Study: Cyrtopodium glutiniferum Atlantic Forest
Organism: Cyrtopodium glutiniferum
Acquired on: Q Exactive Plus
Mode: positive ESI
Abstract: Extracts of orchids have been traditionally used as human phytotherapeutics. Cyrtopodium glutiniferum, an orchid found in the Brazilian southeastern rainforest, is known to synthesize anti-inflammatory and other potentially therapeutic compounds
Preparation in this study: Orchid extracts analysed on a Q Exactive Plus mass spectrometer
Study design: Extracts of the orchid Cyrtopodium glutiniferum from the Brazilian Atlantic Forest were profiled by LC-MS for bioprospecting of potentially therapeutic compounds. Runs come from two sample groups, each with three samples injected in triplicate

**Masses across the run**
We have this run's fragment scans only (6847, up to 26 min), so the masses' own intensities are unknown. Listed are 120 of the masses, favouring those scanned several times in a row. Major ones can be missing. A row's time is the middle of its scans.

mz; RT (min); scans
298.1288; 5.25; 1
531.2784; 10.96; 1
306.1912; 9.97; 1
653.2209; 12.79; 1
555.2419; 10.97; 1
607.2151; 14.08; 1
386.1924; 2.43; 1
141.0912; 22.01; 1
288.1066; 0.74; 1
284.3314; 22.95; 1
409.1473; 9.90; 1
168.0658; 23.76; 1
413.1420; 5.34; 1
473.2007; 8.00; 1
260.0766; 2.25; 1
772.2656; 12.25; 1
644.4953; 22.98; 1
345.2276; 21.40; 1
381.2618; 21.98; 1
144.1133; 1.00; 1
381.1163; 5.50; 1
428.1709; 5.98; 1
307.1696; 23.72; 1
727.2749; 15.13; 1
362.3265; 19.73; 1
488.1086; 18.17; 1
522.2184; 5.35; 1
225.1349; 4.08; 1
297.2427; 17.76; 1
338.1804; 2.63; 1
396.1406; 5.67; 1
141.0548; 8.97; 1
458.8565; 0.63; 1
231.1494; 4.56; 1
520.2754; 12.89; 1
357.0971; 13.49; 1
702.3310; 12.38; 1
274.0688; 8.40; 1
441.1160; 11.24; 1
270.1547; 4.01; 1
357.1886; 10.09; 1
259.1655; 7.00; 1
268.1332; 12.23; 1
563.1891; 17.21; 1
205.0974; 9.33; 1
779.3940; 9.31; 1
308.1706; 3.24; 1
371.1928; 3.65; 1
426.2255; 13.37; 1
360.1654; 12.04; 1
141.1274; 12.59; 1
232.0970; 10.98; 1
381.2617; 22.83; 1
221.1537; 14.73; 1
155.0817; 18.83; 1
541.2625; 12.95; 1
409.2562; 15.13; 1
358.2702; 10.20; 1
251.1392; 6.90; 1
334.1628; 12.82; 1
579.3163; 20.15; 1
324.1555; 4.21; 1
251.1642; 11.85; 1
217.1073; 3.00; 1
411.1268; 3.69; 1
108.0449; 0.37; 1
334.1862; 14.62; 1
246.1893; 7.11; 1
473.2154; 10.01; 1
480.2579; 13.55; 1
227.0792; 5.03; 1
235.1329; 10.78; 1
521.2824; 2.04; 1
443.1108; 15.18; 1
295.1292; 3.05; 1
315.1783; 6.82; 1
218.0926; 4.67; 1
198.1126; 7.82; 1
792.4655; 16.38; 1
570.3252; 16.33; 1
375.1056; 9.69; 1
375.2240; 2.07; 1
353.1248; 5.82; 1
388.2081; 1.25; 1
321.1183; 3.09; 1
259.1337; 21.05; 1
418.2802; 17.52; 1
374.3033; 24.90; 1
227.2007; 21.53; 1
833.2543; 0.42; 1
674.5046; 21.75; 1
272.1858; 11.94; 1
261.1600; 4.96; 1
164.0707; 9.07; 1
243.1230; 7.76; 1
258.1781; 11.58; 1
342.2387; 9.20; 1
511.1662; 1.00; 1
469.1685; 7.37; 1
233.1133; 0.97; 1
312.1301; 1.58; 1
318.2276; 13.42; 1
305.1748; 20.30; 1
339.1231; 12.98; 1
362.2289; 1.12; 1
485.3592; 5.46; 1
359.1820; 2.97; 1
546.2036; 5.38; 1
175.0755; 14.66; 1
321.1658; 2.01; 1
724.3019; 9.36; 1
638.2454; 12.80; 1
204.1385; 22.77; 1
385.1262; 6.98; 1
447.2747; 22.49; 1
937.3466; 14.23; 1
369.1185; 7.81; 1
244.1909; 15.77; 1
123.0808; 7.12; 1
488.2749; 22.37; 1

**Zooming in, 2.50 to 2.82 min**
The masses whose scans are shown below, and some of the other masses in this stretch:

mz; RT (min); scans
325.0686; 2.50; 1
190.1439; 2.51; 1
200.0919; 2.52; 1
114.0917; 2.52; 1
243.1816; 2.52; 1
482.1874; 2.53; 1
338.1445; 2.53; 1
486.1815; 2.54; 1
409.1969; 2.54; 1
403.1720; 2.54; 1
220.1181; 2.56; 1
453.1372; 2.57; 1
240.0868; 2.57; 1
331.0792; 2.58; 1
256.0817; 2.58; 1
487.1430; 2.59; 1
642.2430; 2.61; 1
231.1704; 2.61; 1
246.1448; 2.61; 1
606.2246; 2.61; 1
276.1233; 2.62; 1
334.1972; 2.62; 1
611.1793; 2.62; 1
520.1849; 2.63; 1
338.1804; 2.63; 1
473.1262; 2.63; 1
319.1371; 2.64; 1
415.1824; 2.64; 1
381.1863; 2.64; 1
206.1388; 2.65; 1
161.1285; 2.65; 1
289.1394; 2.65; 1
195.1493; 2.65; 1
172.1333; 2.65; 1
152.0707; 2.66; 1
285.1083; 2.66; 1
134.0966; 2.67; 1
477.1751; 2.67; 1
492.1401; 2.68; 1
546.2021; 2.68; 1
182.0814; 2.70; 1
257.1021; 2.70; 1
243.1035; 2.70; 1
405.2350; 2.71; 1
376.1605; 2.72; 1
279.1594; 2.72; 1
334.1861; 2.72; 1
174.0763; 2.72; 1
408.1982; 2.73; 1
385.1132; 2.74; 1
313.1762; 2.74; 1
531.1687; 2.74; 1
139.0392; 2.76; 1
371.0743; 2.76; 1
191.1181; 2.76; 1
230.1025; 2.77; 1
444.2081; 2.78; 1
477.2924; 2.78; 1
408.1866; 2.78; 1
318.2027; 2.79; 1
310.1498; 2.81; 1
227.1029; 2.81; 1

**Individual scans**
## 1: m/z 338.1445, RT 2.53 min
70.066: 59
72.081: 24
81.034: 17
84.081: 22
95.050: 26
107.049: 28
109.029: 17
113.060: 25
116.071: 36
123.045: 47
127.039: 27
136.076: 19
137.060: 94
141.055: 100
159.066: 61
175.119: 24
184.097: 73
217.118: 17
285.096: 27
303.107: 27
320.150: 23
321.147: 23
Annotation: Tentative composition C13H24NO9+.
Peak assignments: m/z 184.097 C9H14NO3+; m/z 159.066 C7H11O4+; m/z 141.055 C7H9O3+; m/z 137.060 C8H9O2+; m/z 127.039 C6H7O3+; m/z 123.045 C7H7O2+; m/z 113.060 C6H9O2+; m/z 109.029 C6H5O2+; m/z 107.049 C7H7O+; m/z 95.050 C6H7O+; m/z 81.034 C5H5O+

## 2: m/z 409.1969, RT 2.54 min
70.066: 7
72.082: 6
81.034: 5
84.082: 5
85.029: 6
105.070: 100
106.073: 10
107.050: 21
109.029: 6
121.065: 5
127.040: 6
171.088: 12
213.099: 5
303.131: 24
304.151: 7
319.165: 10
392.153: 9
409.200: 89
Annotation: Small ions: 127.040 C6H7O3+, 109.029 C6H5O2+, 107.050 C7H7O+, 105.070 C8H9+, 85.029 C4H5O2+. No confident formula. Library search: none.

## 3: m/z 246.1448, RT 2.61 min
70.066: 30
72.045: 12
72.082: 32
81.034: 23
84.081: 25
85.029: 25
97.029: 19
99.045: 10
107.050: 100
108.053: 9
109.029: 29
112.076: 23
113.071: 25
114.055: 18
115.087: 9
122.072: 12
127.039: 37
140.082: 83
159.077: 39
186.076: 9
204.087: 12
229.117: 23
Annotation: Likely formula C10H19N3O4 ([M+H]+, ion C10H20N3O4+).
Peak assignments: m/z 186.076 C8H12NO4+ loss of C2H8N2; m/z 159.077 C6H11N2O3+ loss of C4H9NO; m/z 140.082 C6H10N3O+; m/z 127.039 C6H7O3+; m/z 122.072 C6H8N3+; m/z 115.087 C5H11N2O+; m/z 114.055 C5H8NO2+; m/z 113.071 C5H9N2O+; m/z 112.076 C6H10NO+; m/z 109.029 C6H5O2+; m/z 107.050 C7H7O+; m/z 99.045 C5H7O2+; m/z 97.029 C5H5O2+; m/z 85.029 C4H5O2+; m/z 84.081 C5H10N+; m/z 81.034 C5H5O+; m/z 72.082 C4H10N+; m/z 72.045 C3H6NO+; m/z 70.066 C4H8N+

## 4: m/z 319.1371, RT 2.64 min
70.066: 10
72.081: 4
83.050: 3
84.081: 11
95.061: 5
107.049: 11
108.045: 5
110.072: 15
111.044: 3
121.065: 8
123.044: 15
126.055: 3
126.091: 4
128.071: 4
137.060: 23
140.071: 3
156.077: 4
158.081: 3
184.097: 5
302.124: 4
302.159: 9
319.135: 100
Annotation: Small ions: 156.077 C6H10N3O2+, 140.071 C7H10NO2+, 137.060 C8H9O2+, 128.071 C6H10NO2+, 126.055 C6H8NO2+, 123.044 C7H7O2+, 111.044 C6H7O2+, 110.072 C5H8N3+, 108.045 C6H6NO+, 107.049 C7H7O+, 95.061 C5H7N2+, 84.081 C5H10N+, 83.050 C5H7O+, 72.081 C4H10N+, 70.066 C4H8N+. No confident formula. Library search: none.

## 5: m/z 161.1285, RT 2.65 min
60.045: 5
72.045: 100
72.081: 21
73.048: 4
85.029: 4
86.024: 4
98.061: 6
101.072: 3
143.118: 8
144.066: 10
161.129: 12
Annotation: Composition C7H17N2O2+; not identified further.
Peak assignments: m/z 161.129 precursor; m/z 143.118 C7H15N2O+ loss of H2O; m/z 98.061 C5H8NO+; m/z 85.029 C4H5O2+; m/z 72.081 C4H10N+ loss of C3H7NO2; m/z 72.045 C3H6NO+ loss of C4H11NO; m/z 60.045 C2H6NO+

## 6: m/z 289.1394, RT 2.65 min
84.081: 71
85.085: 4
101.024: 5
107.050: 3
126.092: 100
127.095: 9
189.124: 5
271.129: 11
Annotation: Likely formula C12H20N2O6 ([M+H]+, ion C12H21N2O6+).
Chance of each structure for C12H20N2O6 [M+H]+: 6-acetamido-2-(3-carboxypropanoylamino)hexanoic acid, CC(=O)NCCCCC(NC(=O)CCC(=O)O)C(=O)O (in silico) 0.15; CC(=O)NC(CCCCNC(=O)CCC(=O)O)C(=O)O (in silico) 0.05; something else 0.80
Peak assignments: m/z 271.129 C12H19N2O5+ loss of H2O; m/z 189.124 C8H17N2O3+; m/z 126.092 C7H12NO+; m/z 101.024 C4H5O3+; m/z 84.081 C5H10N+

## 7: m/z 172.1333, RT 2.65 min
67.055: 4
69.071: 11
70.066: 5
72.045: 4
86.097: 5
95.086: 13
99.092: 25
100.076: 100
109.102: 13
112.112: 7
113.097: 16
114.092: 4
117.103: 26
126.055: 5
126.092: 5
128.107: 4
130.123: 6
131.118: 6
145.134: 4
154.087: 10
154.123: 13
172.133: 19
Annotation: Composition C9H18NO2+; not identified further.
Peak assignments: m/z 172.133 precursor; m/z 154.123 C9H16NO+ loss of H2O; m/z 130.123 C7H16NO+ loss of C2H2O; m/z 126.092 C7H12NO+ loss of C2H6O; m/z 113.097 C7H13O+ loss of C2H5NO; m/z 112.112 C7H14N+ loss of C2H4O2; m/z 109.102 C8H13+ loss of CH5NO2; m/z 100.076 C5H10NO+ loss of C4H8O; m/z 95.086 C7H11+ loss of C2H7NO2; m/z 86.097 C5H12N+ loss of C4H6O2; m/z 70.066 C4H8N+; m/z 69.071 C5H9+

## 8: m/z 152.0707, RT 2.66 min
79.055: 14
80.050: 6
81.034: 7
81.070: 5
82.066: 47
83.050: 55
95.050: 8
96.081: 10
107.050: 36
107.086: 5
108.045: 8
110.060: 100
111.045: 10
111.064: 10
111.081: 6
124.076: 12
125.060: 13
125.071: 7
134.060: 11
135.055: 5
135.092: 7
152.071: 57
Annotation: Composition C8H10NO2+; not identified further.
Peak assignments: m/z 152.071 precursor; m/z 134.060 C8H8NO+ loss of H2O; m/z 125.060 C7H9O2+ loss of HCN; m/z 124.076 C7H10NO+ loss of CO; m/z 111.045 C6H7O2+ loss of C2H3N; m/z 110.060 C6H8NO+ loss of C2H2O; m/z 108.045 C6H6NO+ loss of C2H4O; m/z 107.050 C7H7O+ loss of CH3NO; m/z 96.081 C6H10N+ loss of C2O2; m/z 95.050 C6H7O+ loss of C2H3NO; m/z 83.050 C5H7O+ loss of C3H3NO; m/z 82.066 C5H8N+ loss of C3H2O2; m/z 81.070 C6H9+ loss of C2HNO2; m/z 81.034 C5H5O+ loss of C3H5NO; m/z 80.050 C5H6N+ loss of C3H4O2; m/z 79.055 C6H7+ loss of C2H3NO2

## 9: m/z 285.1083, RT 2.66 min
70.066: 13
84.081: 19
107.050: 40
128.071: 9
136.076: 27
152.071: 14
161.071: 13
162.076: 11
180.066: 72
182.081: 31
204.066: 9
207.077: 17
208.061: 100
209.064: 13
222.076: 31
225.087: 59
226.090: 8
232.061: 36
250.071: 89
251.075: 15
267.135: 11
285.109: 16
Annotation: Composition C12H17N2O6+; not identified further.
Peak assignments: m/z 285.109 precursor; m/z 250.071 C12H12NO5+ loss of H2O + NH3; m/z 232.061 C12H10NO4+ loss of 2 H2O + NH3; m/z 225.087 C10H13N2O4+ loss of C2H4O2; m/z 222.076 C11H12NO4+ loss of CH5NO2; m/z 208.061 C10H10NO4+ loss of C2H7NO2; m/z 207.077 C10H11N2O3+ loss of C2H6O3; m/z 204.066 C11H10NO3+; m/z 182.081 C9H12NO3+; m/z 180.066 C9H10NO3+; m/z 162.076 C6H12NO4+; m/z 161.071 C9H9N2O+; m/z 152.071 C8H10NO2+; m/z 136.076 C8H10NO+; m/z 128.071 C6H10NO2+; m/z 107.050 C7H7O+; m/z 84.081 C5H10N+; m/z 70.066 C4H8N+

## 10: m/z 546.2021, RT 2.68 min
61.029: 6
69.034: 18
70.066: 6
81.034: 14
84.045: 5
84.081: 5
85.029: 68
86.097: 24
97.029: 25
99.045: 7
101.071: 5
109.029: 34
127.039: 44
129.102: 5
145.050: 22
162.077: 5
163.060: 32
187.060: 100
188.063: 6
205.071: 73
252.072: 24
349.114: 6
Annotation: Composition C20H36NO16+; not identified further.
Peak assignments: m/z 349.114 C14H21O10+; m/z 252.072 C8H14NO8+; m/z 205.071 C8H13O6+; m/z 187.060 C8H11O5+; m/z 163.060 C6H11O5+; m/z 162.077 C6H12NO4+; m/z 145.050 C6H9O4+; m/z 127.039 C6H7O3+; m/z 109.029 C6H5O2+; m/z 99.045 C5H7O2+; m/z 97.029 C5H5O2+; m/z 85.029 C4H5O2+; m/z 81.034 C5H5O+; m/z 69.034 C4H5O+; m/z 61.029 C2H5O2+

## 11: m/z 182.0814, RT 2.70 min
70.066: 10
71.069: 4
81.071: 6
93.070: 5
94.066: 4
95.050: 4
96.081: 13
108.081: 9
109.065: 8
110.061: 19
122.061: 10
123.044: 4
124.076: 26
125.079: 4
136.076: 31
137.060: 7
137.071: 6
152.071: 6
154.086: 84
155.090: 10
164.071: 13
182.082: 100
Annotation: Composition C9H12NO3+; not identified further.
Peak assignments: m/z 182.082 precursor; m/z 164.071 C9H10NO2+ loss of H2O; m/z 154.086 C8H12NO2+ loss of CO; m/z 152.071 C8H10NO2+ loss of CH2O; m/z 137.060 C8H9O2+ loss of CH3NO; m/z 136.076 C8H10NO+ loss of CH2O2; m/z 124.076 C7H10NO+ loss of C2H2O2; m/z 123.044 C7H7O2+ loss of C2H5NO; m/z 122.061 C7H8NO+ loss of C2H4O2; m/z 110.061 C6H8NO+ loss of C3H4O2; m/z 109.065 C7H9O+ loss of C2H3NO2; m/z 108.081 C7H10N+ loss of C2H2O3; m/z 96.081 C6H10N+ loss of C3H2O3; m/z 95.050 C6H7O+ loss of C3H5NO2; m/z 94.066 C6H8N+ loss of C3H4O3; m/z 93.070 C7H9+ loss of C2H3NO3; m/z 81.071 C6H9+; m/z 70.066 C4H8N+

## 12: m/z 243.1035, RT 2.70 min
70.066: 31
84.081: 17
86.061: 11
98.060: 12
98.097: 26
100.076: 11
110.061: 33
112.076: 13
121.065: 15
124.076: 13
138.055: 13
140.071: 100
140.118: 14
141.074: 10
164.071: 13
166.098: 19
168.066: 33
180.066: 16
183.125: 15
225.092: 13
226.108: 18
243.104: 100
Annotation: Neutral losses: H2O to 225.092. Small ions: 166.098 C8H12N3O+, 140.118 C7H14N3+, 121.065 C8H9O+. No confident formula. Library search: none.

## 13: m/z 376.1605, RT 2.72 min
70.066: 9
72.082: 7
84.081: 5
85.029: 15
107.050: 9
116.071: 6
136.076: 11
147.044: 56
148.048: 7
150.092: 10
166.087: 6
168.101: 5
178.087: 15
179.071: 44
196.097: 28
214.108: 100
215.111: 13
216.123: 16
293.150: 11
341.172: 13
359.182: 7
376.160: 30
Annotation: Likely formula C16H25NO9 ([M+H]+, ion C16H26NO9+).
Peak assignments: m/z 376.160 precursor; m/z 216.123 C10H18NO4+; m/z 214.108 C10H16NO4+; m/z 196.097 C10H14NO3+; m/z 179.071 C10H11O3+; m/z 178.087 C10H12NO2+; m/z 166.087 C9H12NO2+; m/z 150.092 C9H12NO+; m/z 147.044 C9H7O2+; m/z 136.076 C8H10NO+; m/z 116.071 C5H10NO2+; m/z 107.050 C7H7O+; m/z 85.029 C4H5O2+; m/z 84.081 C5H10N+; m/z 72.082 C4H10N+; m/z 70.066 C4H8N+

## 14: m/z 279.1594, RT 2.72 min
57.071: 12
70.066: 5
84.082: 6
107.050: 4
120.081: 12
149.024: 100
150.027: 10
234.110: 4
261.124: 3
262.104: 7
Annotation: Small ions: 149.024 C8H5O3+, 120.081 C8H10N+, 84.082 C5H10N+. Candidate ion formulas, none certain: C16H23O4+, score 0.32. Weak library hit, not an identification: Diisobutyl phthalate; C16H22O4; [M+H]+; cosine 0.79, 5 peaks.

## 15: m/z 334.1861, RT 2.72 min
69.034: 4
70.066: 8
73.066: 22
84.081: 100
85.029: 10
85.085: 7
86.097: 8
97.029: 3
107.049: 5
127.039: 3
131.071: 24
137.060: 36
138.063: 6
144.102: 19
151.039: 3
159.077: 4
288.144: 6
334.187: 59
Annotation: Best formula C15H27NO7 as [M+H]+; not identified further.
Peak assignments: m/z 334.187 precursor; m/z 144.102 C7H14NO2+; m/z 137.060 C8H9O2+; m/z 131.071 C6H11O3+; m/z 107.049 C7H7O+; m/z 86.097 C5H12N+; m/z 85.029 C4H5O2+; m/z 84.081 C5H10N+; m/z 73.066 C4H9O+; m/z 70.066 C4H8N+

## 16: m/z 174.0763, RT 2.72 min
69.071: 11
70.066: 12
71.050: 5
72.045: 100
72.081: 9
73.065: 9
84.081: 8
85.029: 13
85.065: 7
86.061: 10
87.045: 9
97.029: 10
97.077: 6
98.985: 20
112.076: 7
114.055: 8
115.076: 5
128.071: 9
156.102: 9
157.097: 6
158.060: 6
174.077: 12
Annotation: Composition C7H12NO4+; not identified further.
Peak assignments: m/z 174.077 precursor; m/z 128.071 C6H10NO2+ loss of CH2O2; m/z 115.076 C6H11O2+ loss of CHNO2; m/z 114.055 C5H8NO2+ loss of C2H4O2; m/z 112.076 C6H10NO+ loss of CH2O3; m/z 97.029 C5H5O2+ loss of C2H7NO2; m/z 87.045 C4H7O2+ loss of C3H5NO2; m/z 86.061 C4H8NO+ loss of C3H4O3; m/z 85.065 C5H9O+ loss of C2H3NO3; m/z 85.029 C4H5O2+ loss of C3H7NO2; m/z 84.081 C5H10N+ loss of C2H2O4; m/z 73.065 C4H9O+; m/z 72.081 C4H10N+; m/z 72.045 C3H6NO+; m/z 71.050 C4H7O+; m/z 70.066 C4H8N+; m/z 69.071 C5H9+

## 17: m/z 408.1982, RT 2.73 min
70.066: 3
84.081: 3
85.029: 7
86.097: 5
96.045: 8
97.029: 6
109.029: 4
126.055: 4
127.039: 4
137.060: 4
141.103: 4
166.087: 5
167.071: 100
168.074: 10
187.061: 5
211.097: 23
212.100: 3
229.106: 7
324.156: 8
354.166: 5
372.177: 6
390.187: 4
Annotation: Candidate ion formulas, none certain: C16H30N3O9+, score 0.86. The first would be C16H29N3O9 as [M+H]+. Under C16H30N3O9+: fragment formulas: 372.177 C16H26N3O7+, 324.156 C15H22N3O5+, 211.097 C11H15O4+, 187.061 C8H11O5+, 167.071 C9H11O3+, 166.087 C9H12NO2+, 126.055 C6H8NO2+, 97.029 C5H5O2+, 96.045 C5H6NO+, 86.097 C5H12N+, 85.029 C4H5O2+. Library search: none.

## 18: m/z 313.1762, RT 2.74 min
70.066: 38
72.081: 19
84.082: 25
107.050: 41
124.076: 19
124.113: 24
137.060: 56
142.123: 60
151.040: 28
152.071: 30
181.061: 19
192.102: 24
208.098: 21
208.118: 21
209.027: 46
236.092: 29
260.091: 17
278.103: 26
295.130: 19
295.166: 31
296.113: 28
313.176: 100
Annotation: Tentative composition C15H25N2O5+. Another ion of the same compound would help confirm this.
Peak assignments: m/z 313.176 precursor; m/z 295.166 C15H23N2O4+ loss of H2O; m/z 236.092 C12H14NO4+; m/z 208.118 C8H18NO5+; m/z 208.098 C11H14NO3+; m/z 192.102 C11H14NO2+; m/z 181.061 C8H9N2O3+; m/z 152.071 C8H10NO2+; m/z 151.040 C8H7O3+; m/z 142.123 C8H16NO+; m/z 137.060 C8H9O2+; m/z 124.113 C8H14N+; m/z 124.076 C7H10NO+; m/z 107.050 C7H7O+; m/z 84.082 C5H10N+; m/z 72.081 C4H10N+; m/z 70.066 C4H8N+

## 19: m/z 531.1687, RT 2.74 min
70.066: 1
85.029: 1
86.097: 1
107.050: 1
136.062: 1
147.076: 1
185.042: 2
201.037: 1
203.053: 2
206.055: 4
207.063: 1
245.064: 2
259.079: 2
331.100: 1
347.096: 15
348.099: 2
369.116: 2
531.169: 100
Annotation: Likely formula C21H32O14 ([M+Na]+, ion C21H32NaO14+).
Chance of each structure for C21H32O14 [M+Na]+: COc1cc(CO)cc(OC)c1OC1OC(COC2OC(CO)C(O)C(O)C2O)C(O)C(O)C1O 0.16; something else 0.84
Peak assignments: m/z 531.169 precursor; m/z 369.116 C15H22NaO9+; m/z 347.096 C12H20NaO10+; m/z 245.064 C8H14NaO7+; m/z 207.063 C9H12NaO4+; m/z 206.055 C9H11NaO4+•; m/z 203.053 C6H12NaO6+; m/z 201.037 C6H10NaO6+; m/z 185.042 C6H10NaO5+; m/z 107.050 C7H7O+; m/z 85.029 C4H5O2+

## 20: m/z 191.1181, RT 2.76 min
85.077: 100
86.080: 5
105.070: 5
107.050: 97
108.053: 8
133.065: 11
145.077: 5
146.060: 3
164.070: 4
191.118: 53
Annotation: Composition C11H15N2O+; not identified further.
Peak assignments: m/z 191.118 precursor; m/z 145.077 C9H9N2+ loss of C2H6O; m/z 133.065 C9H9O+ loss of C2H6N2; m/z 107.050 C7H7O+ loss of C4H8N2; m/z 105.070 C8H9+ loss of C3H6N2O; m/z 85.077 C4H9N2+

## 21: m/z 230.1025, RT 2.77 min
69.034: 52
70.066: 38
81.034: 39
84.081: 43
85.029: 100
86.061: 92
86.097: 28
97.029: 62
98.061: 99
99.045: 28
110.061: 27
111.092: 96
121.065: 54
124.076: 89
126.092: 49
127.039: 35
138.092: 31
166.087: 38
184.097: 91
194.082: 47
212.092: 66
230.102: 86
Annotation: Composition C10H16NO5+; not identified further.
Chance of each structure for C10H17NO6 [M+H-H2O]+: Linamarin, CC(C)(C#N)OC1OC(CO)C(O)C(O)C1O 0.17; something else 0.83
Peak assignments: m/z 230.102 precursor; m/z 212.092 C10H14NO4+ loss of H2O; m/z 194.082 C10H12NO3+ loss of 2 H2O; m/z 184.097 C9H14NO3+ loss of CH2O2; m/z 166.087 C9H12NO2+ loss of CH2O2 + H2O; m/z 138.092 C8H12NO+ loss of C2H4O4; m/z 127.039 C6H7O3+; m/z 126.092 C7H12NO+; m/z 124.076 C7H10NO+; m/z 121.065 C8H9O+; m/z 110.061 C6H8NO+; m/z 99.045 C5H7O2+; m/z 98.061 C5H8NO+; m/z 97.029 C5H5O2+; m/z 86.097 C5H12N+; m/z 86.061 C4H8NO+; m/z 85.029 C4H5O2+; m/z 84.081 C5H10N+; m/z 81.034 C5H5O+; m/z 70.066 C4H8N+; m/z 69.034 C4H5O+

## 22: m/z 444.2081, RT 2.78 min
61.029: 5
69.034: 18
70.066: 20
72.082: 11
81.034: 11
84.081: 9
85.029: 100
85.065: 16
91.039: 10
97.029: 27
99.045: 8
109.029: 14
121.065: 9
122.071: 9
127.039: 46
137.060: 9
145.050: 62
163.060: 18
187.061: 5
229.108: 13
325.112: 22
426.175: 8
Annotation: Likely formula C17H30O12 ([M+NH4]+, ion C17H34NO12+).
Peak assignments: m/z 229.108 C11H17O5+; m/z 187.061 C8H11O5+; m/z 163.060 C6H11O5+; m/z 145.050 C6H9O4+; m/z 137.060 C8H9O2+; m/z 127.039 C6H7O3+; m/z 121.065 C8H9O+; m/z 109.029 C6H5O2+; m/z 99.045 C5H7O2+; m/z 97.029 C5H5O2+; m/z 91.039 C3H7O3+; m/z 85.065 C5H9O+; m/z 85.029 C4H5O2+; m/z 81.034 C5H5O+; m/z 69.034 C4H5O+; m/z 61.029 C2H5O2+

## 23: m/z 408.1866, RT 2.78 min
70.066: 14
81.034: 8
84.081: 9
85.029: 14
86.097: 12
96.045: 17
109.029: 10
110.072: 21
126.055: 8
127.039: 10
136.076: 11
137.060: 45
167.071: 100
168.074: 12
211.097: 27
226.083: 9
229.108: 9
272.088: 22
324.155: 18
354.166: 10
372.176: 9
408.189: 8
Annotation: Likely formula C17H26O10 ([M+NH4]+, ion C17H30NO10+). This scan alone may not settle the call.
Peak assignments: m/z 408.189 precursor; m/z 229.108 C11H17O5+; m/z 211.097 C11H15O4+; m/z 167.071 C9H11O3+; m/z 137.060 C8H9O2+; m/z 127.039 C6H7O3+; m/z 109.029 C6H5O2+; m/z 85.029 C4H5O2+; m/z 81.034 C5H5O+

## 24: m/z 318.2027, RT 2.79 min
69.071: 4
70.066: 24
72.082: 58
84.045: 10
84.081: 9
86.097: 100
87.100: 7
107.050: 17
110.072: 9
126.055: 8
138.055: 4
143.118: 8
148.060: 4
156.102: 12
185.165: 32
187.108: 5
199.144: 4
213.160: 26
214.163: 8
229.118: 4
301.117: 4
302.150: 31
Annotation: Likely formula C14H27N3O5 ([M+H]+, ion C14H28N3O5+). Class: Polypeptides.
Chance of each structure for C14H27N3O5 [M+H]+: Val-Ile-Ser, CCC(C)C(NC(=O)C(N)C(C)C)C(=O)NC(CO)C(=O)O 0.13; Val-Leu-Ser, CC(C)CC(NC(=O)C(N)C(C)C)C(=O)NC(CO)C(=O)O 0.06; Ile-Val-Ser, CCC(C)C(N)C(=O)NC(C(=O)NC(CO)C(=O)O)C(C)C 0.06; Leu-Val-Ser, CC(C)CC(N)C(=O)NC(C(=O)NC(CO)C(=O)O)C(C)C 0.03; something else 0.72
Peak assignments: m/z 213.160 C11H21N2O2+; m/z 187.108 C8H15N2O3+; m/z 185.165 C10H21N2O+; m/z 156.102 C8H14NO2+; m/z 143.118 C7H15N2O+; m/z 126.055 C6H8NO2+; m/z 110.072 C5H8N3+; m/z 107.050 C7H7O+; m/z 86.097 C5H12N+; m/z 84.081 C5H10N+; m/z 84.045 C4H6NO+; m/z 72.082 C4H10N+; m/z 70.066 C4H8N+; m/z 69.071 C5H9+

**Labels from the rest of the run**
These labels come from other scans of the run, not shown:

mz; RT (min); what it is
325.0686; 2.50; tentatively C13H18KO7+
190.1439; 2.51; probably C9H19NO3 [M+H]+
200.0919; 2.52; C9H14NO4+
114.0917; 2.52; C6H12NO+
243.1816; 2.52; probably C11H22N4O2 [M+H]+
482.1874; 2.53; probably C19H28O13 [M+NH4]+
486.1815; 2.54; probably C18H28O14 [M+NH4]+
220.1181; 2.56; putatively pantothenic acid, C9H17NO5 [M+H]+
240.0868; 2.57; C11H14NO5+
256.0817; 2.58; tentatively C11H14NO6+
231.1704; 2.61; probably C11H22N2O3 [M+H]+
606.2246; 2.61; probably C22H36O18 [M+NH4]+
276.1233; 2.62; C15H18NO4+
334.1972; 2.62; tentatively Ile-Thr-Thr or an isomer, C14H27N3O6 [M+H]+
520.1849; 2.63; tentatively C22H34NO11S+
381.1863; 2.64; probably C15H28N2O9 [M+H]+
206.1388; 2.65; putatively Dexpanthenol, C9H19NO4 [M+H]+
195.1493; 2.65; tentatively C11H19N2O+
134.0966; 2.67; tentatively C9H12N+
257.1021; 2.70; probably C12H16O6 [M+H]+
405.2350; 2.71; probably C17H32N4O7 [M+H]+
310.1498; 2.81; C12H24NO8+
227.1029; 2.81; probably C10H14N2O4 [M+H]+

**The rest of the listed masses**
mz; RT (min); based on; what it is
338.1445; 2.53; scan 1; tentatively C13H24NO9+
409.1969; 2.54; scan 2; unknown
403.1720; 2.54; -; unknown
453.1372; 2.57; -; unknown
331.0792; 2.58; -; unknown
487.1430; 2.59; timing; probably [M+Na]+ of the molecule that gives 482.1874 (C19H28O13)
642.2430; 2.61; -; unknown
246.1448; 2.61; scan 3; probably C10H19N3O4 [M+H]+
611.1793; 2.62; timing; probably [M+Na]+ of the molecule that gives 606.2246 (C22H36O18)
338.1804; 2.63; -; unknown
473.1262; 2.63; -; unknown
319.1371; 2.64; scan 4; unknown
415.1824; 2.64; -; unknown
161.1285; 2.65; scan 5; C7H17N2O2+
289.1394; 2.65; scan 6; probably C12H20N2O6 [M+H]+
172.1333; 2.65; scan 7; C9H18NO2+
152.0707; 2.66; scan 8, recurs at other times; C8H10NO2+ (perhaps background, or a peak's tail)
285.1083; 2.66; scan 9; C12H17N2O6+
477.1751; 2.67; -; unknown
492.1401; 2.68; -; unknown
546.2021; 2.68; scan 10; C20H36NO16+
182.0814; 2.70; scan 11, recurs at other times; C9H12NO3+ (perhaps background, or a peak's tail)
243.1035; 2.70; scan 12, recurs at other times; unknown (perhaps background, or a peak's tail)
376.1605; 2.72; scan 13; probably C16H25NO9 [M+H]+
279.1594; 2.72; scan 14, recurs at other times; unknown (perhaps background, or a peak's tail)
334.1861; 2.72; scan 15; probably C15H27NO7 [M+H]+
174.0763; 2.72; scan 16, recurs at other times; C7H12NO4+ (perhaps background, or a peak's tail)
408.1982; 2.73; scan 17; unknown
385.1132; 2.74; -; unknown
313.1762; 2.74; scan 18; tentatively C15H25N2O5+
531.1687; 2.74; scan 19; probably C21H32O14 [M+Na]+
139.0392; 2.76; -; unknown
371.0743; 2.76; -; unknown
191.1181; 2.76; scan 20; C11H15N2O+
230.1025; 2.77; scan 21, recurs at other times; C10H16NO5+ (perhaps background, or a peak's tail)
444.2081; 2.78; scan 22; probably C17H30O12 [M+NH4]+
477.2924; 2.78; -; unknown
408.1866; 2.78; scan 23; probably C17H26O10 [M+NH4]+
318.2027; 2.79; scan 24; probably C14H27N3O5 [M+H]+

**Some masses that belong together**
- At 2.53 min, 2 masses probably come from one molecule, C19H28O13: 482.1874 [M+NH4]+ and 487.1430 [M+Na]+.
- At 2.61 min, 2 masses probably come from one molecule, C22H36O18: 606.2246 [M+NH4]+ and 611.1793 [M+Na]+.